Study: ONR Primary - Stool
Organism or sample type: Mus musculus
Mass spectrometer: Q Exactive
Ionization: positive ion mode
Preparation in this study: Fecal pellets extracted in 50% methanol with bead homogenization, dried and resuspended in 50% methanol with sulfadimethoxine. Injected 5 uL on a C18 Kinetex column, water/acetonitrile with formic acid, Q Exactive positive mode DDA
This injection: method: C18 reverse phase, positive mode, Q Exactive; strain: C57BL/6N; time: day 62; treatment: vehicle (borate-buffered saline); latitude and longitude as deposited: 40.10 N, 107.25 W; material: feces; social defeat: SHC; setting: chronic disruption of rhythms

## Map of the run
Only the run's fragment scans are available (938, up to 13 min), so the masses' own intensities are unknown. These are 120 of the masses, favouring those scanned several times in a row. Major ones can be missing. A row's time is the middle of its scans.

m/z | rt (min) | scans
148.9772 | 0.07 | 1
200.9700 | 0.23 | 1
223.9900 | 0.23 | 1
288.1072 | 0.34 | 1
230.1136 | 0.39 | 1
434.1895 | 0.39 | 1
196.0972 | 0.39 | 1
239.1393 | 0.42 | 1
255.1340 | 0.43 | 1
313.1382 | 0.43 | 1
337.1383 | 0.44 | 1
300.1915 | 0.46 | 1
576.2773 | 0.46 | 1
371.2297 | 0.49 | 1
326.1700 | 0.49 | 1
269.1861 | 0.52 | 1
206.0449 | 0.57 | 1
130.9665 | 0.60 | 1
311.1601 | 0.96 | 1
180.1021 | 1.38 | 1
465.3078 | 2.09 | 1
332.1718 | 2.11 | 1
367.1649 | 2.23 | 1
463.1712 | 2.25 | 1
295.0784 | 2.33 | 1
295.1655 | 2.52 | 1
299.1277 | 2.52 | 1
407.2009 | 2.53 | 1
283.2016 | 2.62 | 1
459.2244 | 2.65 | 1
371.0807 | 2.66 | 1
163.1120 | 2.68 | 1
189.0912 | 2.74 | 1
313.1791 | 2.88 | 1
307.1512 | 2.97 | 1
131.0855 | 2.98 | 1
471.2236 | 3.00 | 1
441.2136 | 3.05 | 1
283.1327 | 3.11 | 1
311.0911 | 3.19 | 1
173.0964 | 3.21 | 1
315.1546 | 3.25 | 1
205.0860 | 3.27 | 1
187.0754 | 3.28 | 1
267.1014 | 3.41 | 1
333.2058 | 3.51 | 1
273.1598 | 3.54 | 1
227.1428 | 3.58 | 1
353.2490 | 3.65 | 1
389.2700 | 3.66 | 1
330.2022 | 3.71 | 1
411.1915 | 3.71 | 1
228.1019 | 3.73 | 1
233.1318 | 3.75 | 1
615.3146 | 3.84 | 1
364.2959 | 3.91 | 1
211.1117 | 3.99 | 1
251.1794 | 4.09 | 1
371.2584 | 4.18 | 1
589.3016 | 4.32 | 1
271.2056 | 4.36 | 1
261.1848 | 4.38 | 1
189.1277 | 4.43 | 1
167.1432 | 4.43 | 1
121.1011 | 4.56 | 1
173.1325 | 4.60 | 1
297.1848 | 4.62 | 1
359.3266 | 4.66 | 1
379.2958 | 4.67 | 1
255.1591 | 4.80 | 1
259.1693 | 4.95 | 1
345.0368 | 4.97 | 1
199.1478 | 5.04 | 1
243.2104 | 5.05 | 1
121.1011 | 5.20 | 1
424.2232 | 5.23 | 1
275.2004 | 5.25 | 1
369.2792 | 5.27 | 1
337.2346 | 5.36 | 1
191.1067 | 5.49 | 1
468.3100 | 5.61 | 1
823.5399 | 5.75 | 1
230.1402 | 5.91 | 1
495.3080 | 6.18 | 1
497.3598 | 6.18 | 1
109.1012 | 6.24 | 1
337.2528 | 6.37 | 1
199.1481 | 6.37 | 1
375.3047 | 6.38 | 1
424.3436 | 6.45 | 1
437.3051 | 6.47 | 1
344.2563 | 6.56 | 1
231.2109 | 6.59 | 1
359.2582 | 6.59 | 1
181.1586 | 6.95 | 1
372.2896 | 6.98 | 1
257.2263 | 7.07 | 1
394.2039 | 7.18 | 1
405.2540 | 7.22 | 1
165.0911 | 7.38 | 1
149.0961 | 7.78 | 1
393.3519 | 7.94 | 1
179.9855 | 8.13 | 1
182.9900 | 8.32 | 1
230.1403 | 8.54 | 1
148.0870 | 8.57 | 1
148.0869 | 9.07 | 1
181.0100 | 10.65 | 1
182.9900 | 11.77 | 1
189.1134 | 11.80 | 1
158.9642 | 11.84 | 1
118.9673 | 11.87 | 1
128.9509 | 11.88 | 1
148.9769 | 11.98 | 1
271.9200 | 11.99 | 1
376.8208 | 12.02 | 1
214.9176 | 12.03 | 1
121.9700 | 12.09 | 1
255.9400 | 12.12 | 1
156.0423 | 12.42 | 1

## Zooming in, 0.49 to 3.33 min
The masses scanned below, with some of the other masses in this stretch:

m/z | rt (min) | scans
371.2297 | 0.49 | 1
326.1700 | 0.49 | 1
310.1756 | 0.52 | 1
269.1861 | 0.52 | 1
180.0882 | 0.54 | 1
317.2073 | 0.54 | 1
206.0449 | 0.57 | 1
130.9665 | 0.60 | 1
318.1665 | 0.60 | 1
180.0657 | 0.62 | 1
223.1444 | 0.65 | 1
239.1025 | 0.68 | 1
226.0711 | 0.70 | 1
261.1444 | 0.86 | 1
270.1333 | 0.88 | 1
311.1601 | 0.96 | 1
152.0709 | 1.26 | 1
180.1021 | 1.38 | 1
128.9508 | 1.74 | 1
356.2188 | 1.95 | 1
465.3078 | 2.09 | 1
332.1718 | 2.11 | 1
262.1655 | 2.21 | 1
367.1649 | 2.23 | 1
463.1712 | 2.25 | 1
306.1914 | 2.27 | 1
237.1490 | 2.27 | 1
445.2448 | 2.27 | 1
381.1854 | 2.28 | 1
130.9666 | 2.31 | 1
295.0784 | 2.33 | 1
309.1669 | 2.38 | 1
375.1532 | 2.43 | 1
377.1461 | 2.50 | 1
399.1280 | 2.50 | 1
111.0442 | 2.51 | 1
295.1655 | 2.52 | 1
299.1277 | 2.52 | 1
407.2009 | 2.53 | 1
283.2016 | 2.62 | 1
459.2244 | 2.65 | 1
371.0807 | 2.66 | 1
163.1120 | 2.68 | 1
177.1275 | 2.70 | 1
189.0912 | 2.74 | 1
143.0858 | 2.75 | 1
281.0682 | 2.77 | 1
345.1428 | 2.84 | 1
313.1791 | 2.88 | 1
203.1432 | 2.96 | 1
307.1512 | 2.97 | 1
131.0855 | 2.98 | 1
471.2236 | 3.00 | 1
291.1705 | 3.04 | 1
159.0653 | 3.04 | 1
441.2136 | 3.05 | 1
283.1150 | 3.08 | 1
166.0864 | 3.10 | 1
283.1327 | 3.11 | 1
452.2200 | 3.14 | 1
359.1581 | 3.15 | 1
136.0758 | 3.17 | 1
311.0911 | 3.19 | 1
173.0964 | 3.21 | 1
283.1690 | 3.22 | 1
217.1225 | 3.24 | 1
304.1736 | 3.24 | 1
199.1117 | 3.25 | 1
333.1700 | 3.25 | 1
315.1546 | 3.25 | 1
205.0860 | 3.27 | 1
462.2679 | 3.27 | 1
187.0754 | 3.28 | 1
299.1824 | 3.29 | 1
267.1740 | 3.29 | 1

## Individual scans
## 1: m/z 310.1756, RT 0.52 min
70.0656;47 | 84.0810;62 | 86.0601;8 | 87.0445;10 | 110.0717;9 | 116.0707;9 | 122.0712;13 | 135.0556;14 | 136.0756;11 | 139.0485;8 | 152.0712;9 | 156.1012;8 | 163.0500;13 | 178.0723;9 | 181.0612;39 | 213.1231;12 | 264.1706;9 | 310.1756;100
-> Ion formula C15H24N3O4+; adduct and structure open.
Annotated peaks: 70.0656 C4H8N+; 84.0810 C5H10N+; 86.0601 C4H8NO+; 87.0445 C4H7O2+; 110.0717 C5H8N3+; 116.0707 C5H10NO2+; 122.0712 C6H8N3+; 135.0556 C7H7N2O+; 136.0756 C8H10NO+; 152.0712 C8H10NO2+; 156.1012 C8H14NO2+; 163.0500 C8H7N2O2+; 181.0612 C8H9N2O3+; 213.1231 C10H17N2O3+ (C5H7NO lost); 264.1706 C14H22N3O2+ (CH2O2 lost); 310.1756 C15H24N3O4+ precursor
Structure candidates for C15H23N3O4 [M+H]+, most likely first: 31% Pro-Pro-Pro, O=C(O)C1CCCN1C(=O)C1CCCN1C(=O)C1CCCN1; 4% tyrosyllysine, NCCCCC(NC(=O)C(N)Cc1ccc(O)cc1)C(=O)O; 3% H-Lys-Tyr-OH, NCCCCC(N)C(=O)NC(Cc1ccc(O)cc1)C(=O)O; 62% other

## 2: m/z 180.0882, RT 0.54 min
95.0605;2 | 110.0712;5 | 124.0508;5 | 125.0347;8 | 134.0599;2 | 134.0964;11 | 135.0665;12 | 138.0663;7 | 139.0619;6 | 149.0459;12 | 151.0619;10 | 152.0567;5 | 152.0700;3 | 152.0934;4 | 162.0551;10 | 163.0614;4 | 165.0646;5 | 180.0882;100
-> Ion formula C7H10N5O+; adduct and structure open.
Annotated peaks: 95.0605 C5H7N2+ (C2H3N3O lost); 110.0712 C5H8N3+ (C2H2N2O lost); 124.0508 C5H6N3O+ (C2H4N2 lost); 135.0665 C6H7N4+ (CH3NO lost); 138.0663 C6H8N3O+ (CH2N2 lost); 139.0619 C5H7N4O+ (C2H3N lost); 149.0459 C6H5N4O+ (CH5N lost); 151.0619 C6H7N4O+ (CH3N lost); 152.0567 C5H6N5O+ (C2H4 lost); 152.0700 C6H8N4O+•; 152.0934 C6H10N5+ (CO lost); 165.0646 C6H7N5O+•; 180.0882 C7H10N5O+ precursor

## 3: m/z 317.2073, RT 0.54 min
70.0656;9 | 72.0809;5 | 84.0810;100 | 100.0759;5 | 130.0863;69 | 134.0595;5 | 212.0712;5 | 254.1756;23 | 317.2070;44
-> Ion C15H29N2O5+, likely [M+H]+ of C15H28N2O5; structure open. Class: Carboxylic acids and derivatives.
Annotated peaks: 70.0656 C4H8N+; 72.0809 C4H10N+; 84.0810 C5H10N+; 100.0759 C5H10NO+; 130.0863 C6H12NO2+; 134.0595 C8H8NO+; 254.1756 C14H24NO3+ (CH5NO2 lost); 317.2070 C15H29N2O5+ precursor

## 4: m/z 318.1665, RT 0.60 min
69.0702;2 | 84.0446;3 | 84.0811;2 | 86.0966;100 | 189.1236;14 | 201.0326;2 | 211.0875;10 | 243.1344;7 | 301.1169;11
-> Ion C13H24N3O6+, likely [M+H]+ of C13H23N3O6; structure open. Class: Carboxylic acids and derivatives.
Annotated peaks: 86.0966 C5H12N+; 189.1236 C8H17N2O3+; 243.1344 C11H19N2O4+ (C2H5NO2 lost)
Structure candidates for C13H23N3O6 [M+H]+, most likely first: 15% gamma-Glu-Leu-Gly, CC(C)CC(NC(=O)CCC(N)C(=O)O)C(=O)NCC(=O)O; 10% CCC(C)C(NC(=O)CCC(N)C(=O)O)C(=O)NCC(=O)O (in silico); 75% other

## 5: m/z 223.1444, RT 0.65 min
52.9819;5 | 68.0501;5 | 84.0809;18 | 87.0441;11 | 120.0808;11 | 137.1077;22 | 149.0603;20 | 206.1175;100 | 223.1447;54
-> Ion formula C12H19N2O2+; adduct and structure open.
Annotated peaks: 68.0501 C4H6N+; 84.0809 C5H10N+; 87.0441 C4H7O2+; 120.0808 C8H10N+; 137.1077 C8H13N2+ (C4H6O2 lost); 149.0603 C9H9O2+ (C3H10N2 lost); 206.1175 C12H16NO2+ (NH3 lost); 223.1447 C12H19N2O2+ precursor

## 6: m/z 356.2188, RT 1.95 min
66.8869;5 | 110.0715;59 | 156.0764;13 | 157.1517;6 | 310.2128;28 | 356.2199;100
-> Ion formula C17H30N3O5+; adduct and structure open.
Annotated peaks: 110.0715 C5H8N3+; 156.0764 C6H10N3O2+; 310.2128 C16H28N3O3+ (CH2O2 lost); 356.2199 C17H30N3O5+ precursor
Structure candidates for C17H29N3O5 [M+H]+, most likely first: 11% N(alpha)-acetyl-N(tele)-(1,4-dihydroxynonan-3-yl)-histidine, CCCCCC(O)C(CCO)n1cnc(CC(NC(C)=O)C(=O)O)c1; 4% COC(CCCCCCCC(=O)NC(Cc1cnc[nH]1)C(=O)O)OC (in silico); 85% other

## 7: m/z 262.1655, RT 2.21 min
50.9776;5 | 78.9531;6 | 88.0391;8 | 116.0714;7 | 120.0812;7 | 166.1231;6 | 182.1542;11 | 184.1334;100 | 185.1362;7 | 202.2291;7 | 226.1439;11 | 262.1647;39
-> Ion C12H24NO5+, likely [M+H]+ of C12H23NO5; structure open.
Annotated peaks: 88.0391 C3H6NO2+; 116.0714 C5H10NO2+; 120.0812 C8H10N+; 166.1231 C10H16NO+; 182.1542 C11H20NO+ (CH4O4 lost); 184.1334 C10H18NO2+ (C2H6O3 lost); 226.1439 C12H20NO3+ (2 H2O lost); 262.1647 C12H24NO5+ precursor

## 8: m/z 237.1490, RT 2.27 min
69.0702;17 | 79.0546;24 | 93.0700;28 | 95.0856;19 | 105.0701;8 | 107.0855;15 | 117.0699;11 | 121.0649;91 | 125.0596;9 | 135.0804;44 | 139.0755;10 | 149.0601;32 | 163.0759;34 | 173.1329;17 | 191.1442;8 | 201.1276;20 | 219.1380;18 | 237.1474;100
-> Ion formula C14H21O3+; adduct and structure open.
Annotated peaks: 69.0702 C5H9+; 79.0546 C6H7+; 93.0700 C7H9+; 95.0856 C7H11+; 105.0701 C8H9+; 107.0855 C8H11+; 117.0699 C9H9+; 121.0649 C8H9O+; 125.0596 C7H9O2+; 135.0804 C9H11O+; 139.0755 C8H11O2+ (C6H10O lost); 149.0601 C9H9O2+ (C5H12O lost); 163.0759 C10H11O2+ (C4H10O lost); 173.1329 C13H17+ (CH2O2 + H2O lost); 191.1442 C13H19O+ (CH2O2 lost); 201.1276 C14H17O+ (2 H2O lost); 219.1380 C14H19O2+ (H2O lost); 237.1474 C14H21O3+ precursor

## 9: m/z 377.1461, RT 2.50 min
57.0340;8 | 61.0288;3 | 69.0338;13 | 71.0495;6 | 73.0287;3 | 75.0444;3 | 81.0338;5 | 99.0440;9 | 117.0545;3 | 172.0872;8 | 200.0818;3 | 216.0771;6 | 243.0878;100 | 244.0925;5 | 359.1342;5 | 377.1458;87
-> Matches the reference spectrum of Riboflavin. Formula C17H20N4O6, ion [M+H]+, structure Cc1cc2nc3c(O)nc(=O)nc-3n(CC(O)C(O)C(O)CO)c2cc1C. (Organoheterocyclic compounds / Pteridines and derivatives).
Annotated peaks: 57.0340 C3H5O+; 61.0288 C2H5O2+; 69.0338 C4H5O+; 71.0495 C4H7O+; 73.0287 C3H5O2+; 75.0444 C3H7O2+; 81.0338 C5H5O+; 99.0440 C5H7O2+; 117.0545 C5H9O3+; 172.0872 C10H10N3+; 200.0818 C11H10N3O+; 216.0771 C11H10N3O2+; 243.0878 C12H11N4O2+ (piece *n1c2nc(=O)nc(O)c-2nc2cc(C)c(C)cc21); 359.1342 C17H19N4O5+ (H2O lost); 377.1458 C17H21N4O6+ precursor

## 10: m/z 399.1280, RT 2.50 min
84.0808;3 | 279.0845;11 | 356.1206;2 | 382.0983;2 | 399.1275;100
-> Appears at about the same time as scan 9, and the two masses fit one molecule, C17H20N4O6, as [M+H]+ there and [M+Na]+ here. C17H20N4O6, seen as [M+Na]+; assigned to Riboflavin, Cc1cc2nc3c(=O)[nH]c(=O)nc-3n(CC(O)C(O)C(O)CO)c2cc1C.
Annotated peaks: 84.0808 C5H10N+; 356.1206 C16H19N3NaO5+ (HNCO lost); 399.1275 C17H20N4NaO6+ precursor
Structure candidates for C17H20N4O6 [M+Na]+, most likely first: 99% Riboflavin, Cc1cc2nc3c(=O)[nH]c(=O)nc-3n(CC(O)C(O)C(O)CO)c2cc1C; 1% other

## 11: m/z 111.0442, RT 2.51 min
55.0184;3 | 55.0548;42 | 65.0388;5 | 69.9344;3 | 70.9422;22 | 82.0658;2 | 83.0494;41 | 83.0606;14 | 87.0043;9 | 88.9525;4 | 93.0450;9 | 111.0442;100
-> Ion formula C6H7O2+; adduct and structure open.
Annotated peaks: 55.0184 C3H3O+ (C3H4O lost); 55.0548 C4H7+ (C2O2 lost); 65.0388 C5H5+ (CH2O2 lost); 83.0494 C5H7O+ (CO lost); 111.0442 C6H7O2+ precursor

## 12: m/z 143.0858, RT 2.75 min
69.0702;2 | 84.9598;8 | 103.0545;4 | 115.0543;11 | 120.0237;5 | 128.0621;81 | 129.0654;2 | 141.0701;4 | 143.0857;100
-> Ion formula C11H11+; adduct and structure open.
Annotated peaks: 103.0545 C8H7+ (C3H4 lost); 115.0543 C9H7+ (C2H4 lost); 128.0621 C10H8+•; 143.0857 C11H11+ precursor

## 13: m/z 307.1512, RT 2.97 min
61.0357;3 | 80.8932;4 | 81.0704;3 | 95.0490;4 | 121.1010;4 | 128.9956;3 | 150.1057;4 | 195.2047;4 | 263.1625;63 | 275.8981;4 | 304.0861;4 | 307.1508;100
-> Ion formula C15H24NaO5+; adduct and structure open.
Annotated peaks: 81.0704 C6H9+; 95.0490 C6H7O+; 121.1010 C9H13+; 263.1625 C14H24NaO3+ (CO2 lost); 307.1508 C15H24NaO5+ precursor

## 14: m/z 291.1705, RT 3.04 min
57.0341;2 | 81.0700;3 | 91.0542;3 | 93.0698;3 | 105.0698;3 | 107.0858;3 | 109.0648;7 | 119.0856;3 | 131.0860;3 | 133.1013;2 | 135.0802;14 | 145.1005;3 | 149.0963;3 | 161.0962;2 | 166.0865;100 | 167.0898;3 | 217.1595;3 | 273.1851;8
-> Tentative composition C16H23N2O3+.
Annotated peaks: 109.0648 C7H9O+; 135.0802 C9H11O+; 166.0865 C9H12NO2+

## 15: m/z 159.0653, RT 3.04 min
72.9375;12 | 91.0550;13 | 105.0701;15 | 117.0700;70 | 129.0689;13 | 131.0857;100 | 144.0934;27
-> Fragments with one fitting formula: 105.0701 C8H9+, 91.0550 C7H7+.

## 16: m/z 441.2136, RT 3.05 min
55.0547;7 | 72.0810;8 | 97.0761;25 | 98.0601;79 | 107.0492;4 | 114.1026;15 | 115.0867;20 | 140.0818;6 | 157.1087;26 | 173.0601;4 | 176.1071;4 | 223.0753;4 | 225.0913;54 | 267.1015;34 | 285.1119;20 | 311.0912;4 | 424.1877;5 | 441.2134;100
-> Ion C23H29N4O5+, likely [M+H]+ of C23H28N4O5; structure open.
Annotated peaks: 55.0547 C4H7+; 72.0810 C4H10N+; 97.0761 C5H9N2+; 98.0601 C5H8NO+; 107.0492 C7H7O+; 114.1026 C5H12N3+; 115.0867 C5H11N2O+; 140.0818 C6H10N3O+; 157.1087 C6H13N4O+; 173.0601 C11H9O2+; 176.1071 C11H14NO+; 223.0753 C15H11O2+; 225.0913 C15H13O2+; 267.1015 C17H15O3+; 285.1119 C17H17O4+; 311.0912 C18H15O5+; 424.1877 C23H26N3O5+ (NH3 lost); 441.2134 C23H29N4O5+ precursor
Structure candidates for C23H28N4O5 [M+H]+, most likely first: 13% N=C(N)NCCCCNC(=O)C1c2cc(CCC(=O)O)ccc2OC1c1ccc(O)cc1 (in silico); 3% N=C(N)NCCCCNC(=O)C1C(c2ccc(O)cc2)C(C(=O)O)C1c1ccc(O)cc1 (in silico); 84% other

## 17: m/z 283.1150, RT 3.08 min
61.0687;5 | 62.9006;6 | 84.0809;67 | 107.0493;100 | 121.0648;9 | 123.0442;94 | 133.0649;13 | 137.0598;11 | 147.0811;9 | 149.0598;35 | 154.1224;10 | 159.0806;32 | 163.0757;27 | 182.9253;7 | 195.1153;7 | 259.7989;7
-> Fragments with one fitting formula: 121.0648 C8H9O+, 107.0493 C7H7O+, 84.0809 C5H10N+.

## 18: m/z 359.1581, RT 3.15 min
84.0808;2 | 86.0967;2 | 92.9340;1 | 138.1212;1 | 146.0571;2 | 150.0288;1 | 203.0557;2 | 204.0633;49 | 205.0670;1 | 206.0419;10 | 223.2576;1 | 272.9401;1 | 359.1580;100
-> Tentative composition C17H24N2NaO5+.
Annotated peaks: 146.0571 C7H9NNaO+; 204.0633 C9H11NNaO3+; 206.0419 C8H9NNaO4+; 359.1580 C17H24N2NaO5+ precursor

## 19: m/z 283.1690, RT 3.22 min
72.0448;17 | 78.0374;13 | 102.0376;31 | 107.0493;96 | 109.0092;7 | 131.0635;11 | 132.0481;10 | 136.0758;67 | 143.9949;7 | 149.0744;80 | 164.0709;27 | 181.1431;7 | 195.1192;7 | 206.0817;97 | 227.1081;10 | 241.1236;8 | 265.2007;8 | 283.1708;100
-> Fragments with one fitting formula: 107.0493 C7H7O+, 72.0448 C3H6NO+.

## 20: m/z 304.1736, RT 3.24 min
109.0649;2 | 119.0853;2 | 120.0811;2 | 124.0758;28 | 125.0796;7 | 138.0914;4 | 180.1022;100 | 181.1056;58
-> Ion formula C17H23N2O3+; adduct and structure open. What was isolated is the M+1 isotope of that ion.

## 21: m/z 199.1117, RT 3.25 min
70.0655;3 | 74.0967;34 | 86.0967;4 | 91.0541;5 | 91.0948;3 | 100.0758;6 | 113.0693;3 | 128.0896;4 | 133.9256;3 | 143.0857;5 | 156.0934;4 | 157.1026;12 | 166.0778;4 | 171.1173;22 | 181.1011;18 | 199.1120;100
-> Mass differences fit H2O to 181.1011, CO to 171.1173, C2H2O to 157.1026. Fragments with one fitting formula: 171.1173 C13H15+, 143.0857 C11H11+, 91.0541 C7H7+, 74.0967 C4H12N+.

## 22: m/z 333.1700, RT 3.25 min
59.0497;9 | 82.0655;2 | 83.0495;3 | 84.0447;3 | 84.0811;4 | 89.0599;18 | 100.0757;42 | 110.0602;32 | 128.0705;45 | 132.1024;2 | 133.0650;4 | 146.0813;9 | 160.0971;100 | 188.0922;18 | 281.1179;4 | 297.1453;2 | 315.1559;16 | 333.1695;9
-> Fragments with one fitting formula: 160.0971 C7H14NO3+, 146.0813 C6H12NO3+, 110.0602 C6H8NO+, 100.0757 C5H10NO+, 89.0599 C4H9O2+, 59.0497 C3H7O+.

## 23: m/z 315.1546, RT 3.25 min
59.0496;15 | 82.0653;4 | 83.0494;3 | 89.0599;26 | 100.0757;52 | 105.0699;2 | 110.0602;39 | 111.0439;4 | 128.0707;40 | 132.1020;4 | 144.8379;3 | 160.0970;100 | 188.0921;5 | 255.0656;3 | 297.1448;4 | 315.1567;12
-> The ion is best explained as C14H23N2O6+.
Annotated peaks: 59.0496 C3H7O+; 89.0599 C4H9O2+; 100.0757 C5H10NO+; 110.0602 C6H8NO+; 111.0439 C6H7O2+; 128.0707 C6H10NO2+; 160.0970 C7H14NO3+; 188.0921 C8H14NO4+; 315.1567 C14H23N2O6+ precursor

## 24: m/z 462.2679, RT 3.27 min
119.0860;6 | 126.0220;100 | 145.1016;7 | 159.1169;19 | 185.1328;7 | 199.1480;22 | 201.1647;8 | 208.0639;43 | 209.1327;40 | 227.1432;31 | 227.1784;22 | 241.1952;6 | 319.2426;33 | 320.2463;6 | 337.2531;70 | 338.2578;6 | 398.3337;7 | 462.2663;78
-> Tentative composition C26H40NO4S+.
Annotated peaks: 119.0860 C9H11+; 126.0220 C2H8NO3S+; 145.1016 C11H13+; 159.1169 C12H15+; 185.1328 C14H17+; 199.1480 C15H19+; 201.1647 C15H21+; 208.0639 C7H14NO4S+; 209.1327 C16H17+; 227.1432 C16H19O+; 241.1952 C18H25+; 319.2426 C24H31+; 337.2531 C24H33O+; 462.2663 C26H40NO4S+ precursor

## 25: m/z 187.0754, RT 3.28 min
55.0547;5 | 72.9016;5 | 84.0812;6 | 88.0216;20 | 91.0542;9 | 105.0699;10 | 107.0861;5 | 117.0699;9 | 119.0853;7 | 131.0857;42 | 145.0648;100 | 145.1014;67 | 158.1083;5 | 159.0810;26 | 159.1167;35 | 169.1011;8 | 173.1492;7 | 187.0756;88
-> Tentative composition C12H11O2+.
Annotated peaks: 55.0547 C4H7+; 91.0542 C7H7+ (C5H4O2 lost); 105.0699 C8H9+ (C4H2O2 lost); 117.0699 C9H9+ (C3H2O2 lost); 131.0857 C10H11+ (C2O2 lost); 145.0648 C10H9O+ (C2H2O lost); 159.0810 C11H11O+ (CO lost); 187.0756 C12H11O2+ precursor

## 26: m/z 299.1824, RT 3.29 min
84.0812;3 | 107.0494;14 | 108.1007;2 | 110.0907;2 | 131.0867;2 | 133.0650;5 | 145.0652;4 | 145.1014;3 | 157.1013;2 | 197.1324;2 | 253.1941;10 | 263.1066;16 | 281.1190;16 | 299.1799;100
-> Fragments with one fitting formula: 157.1013 C12H13+, 145.1014 C11H13+, 84.0812 C5H10N+.

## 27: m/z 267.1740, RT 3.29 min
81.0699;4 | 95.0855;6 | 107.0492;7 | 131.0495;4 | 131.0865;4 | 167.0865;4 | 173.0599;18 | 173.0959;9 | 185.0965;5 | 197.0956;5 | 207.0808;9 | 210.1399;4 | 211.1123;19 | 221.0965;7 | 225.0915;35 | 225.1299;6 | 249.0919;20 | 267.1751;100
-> Reads as calcium adduct ion (CaC13H27N2O+).

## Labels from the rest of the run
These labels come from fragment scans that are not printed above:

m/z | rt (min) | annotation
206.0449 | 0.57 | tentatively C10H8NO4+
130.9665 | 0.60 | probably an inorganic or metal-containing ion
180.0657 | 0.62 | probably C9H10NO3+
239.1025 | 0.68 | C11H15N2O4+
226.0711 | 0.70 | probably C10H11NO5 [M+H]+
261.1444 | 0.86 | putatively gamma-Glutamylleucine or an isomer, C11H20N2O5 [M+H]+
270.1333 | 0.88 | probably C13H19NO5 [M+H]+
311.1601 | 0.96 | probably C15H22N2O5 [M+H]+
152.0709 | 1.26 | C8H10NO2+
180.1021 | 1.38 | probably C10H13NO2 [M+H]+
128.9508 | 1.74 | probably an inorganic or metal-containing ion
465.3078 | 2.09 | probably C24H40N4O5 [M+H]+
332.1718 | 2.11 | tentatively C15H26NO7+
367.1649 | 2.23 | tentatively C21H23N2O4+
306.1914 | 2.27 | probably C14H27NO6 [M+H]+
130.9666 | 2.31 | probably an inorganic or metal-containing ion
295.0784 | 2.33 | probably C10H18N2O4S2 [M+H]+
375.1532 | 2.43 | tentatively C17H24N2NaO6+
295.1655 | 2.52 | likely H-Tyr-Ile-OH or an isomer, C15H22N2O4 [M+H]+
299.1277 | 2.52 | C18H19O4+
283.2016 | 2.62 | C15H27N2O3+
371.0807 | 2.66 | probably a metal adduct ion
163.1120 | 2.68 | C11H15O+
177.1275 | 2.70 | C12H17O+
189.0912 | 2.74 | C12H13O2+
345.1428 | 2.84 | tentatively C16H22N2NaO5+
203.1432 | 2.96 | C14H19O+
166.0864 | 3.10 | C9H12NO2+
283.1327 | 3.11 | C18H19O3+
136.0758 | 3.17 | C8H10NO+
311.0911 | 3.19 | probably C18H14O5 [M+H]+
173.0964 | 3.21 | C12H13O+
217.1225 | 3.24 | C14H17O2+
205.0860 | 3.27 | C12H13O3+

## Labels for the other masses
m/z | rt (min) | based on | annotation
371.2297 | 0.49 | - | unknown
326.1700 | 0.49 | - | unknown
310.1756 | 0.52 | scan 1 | C15H24N3O4+
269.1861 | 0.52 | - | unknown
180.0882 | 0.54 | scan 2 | C7H10N5O+
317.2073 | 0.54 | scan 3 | probably C15H28N2O5 [M+H]+
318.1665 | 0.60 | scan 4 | probably C13H23N3O6 [M+H]+
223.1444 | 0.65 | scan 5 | C12H19N2O2+
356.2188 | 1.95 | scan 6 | C17H30N3O5+
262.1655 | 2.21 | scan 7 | probably C12H23NO5 [M+H]+
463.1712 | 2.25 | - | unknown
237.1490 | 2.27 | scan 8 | C14H21O3+
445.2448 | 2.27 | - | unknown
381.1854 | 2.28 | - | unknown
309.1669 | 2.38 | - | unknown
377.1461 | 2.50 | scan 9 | putatively Riboflavin, C17H20N4O6 [M+H]+
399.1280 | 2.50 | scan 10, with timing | probably [M+Na]+ of the molecule that gives 377.1461 (putatively Riboflavin)
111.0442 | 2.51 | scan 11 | C6H7O2+
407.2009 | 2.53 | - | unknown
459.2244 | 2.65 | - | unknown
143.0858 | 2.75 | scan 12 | C11H11+
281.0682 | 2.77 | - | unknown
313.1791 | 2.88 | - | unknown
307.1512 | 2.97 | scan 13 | C15H24NaO5+
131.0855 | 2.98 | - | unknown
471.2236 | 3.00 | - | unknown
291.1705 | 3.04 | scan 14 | tentatively C16H23N2O3+
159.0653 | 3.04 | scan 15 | unknown
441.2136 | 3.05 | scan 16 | probably C23H28N4O5 [M+H]+
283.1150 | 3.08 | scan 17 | unknown
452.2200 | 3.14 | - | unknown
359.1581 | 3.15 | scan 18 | tentatively C17H24N2NaO5+
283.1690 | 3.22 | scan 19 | unknown
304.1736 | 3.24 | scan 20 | perhaps an isotope peak of C17H23N2O3+
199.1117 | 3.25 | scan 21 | unknown
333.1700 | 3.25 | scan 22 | unknown
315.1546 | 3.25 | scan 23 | C14H23N2O6+
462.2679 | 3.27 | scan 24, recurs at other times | tentatively C26H40NO4S+ (perhaps background, or a peak's tail)
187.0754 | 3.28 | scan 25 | tentatively C12H11O2+
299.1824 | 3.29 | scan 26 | unknown
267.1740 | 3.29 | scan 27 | probably a calcium adduct ion

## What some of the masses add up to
- At 2.50 min, 2 masses probably come from one molecule, putatively Riboflavin (C17H20N4O6): 377.1461 [M+H]+ and 399.1280 [M+Na]+.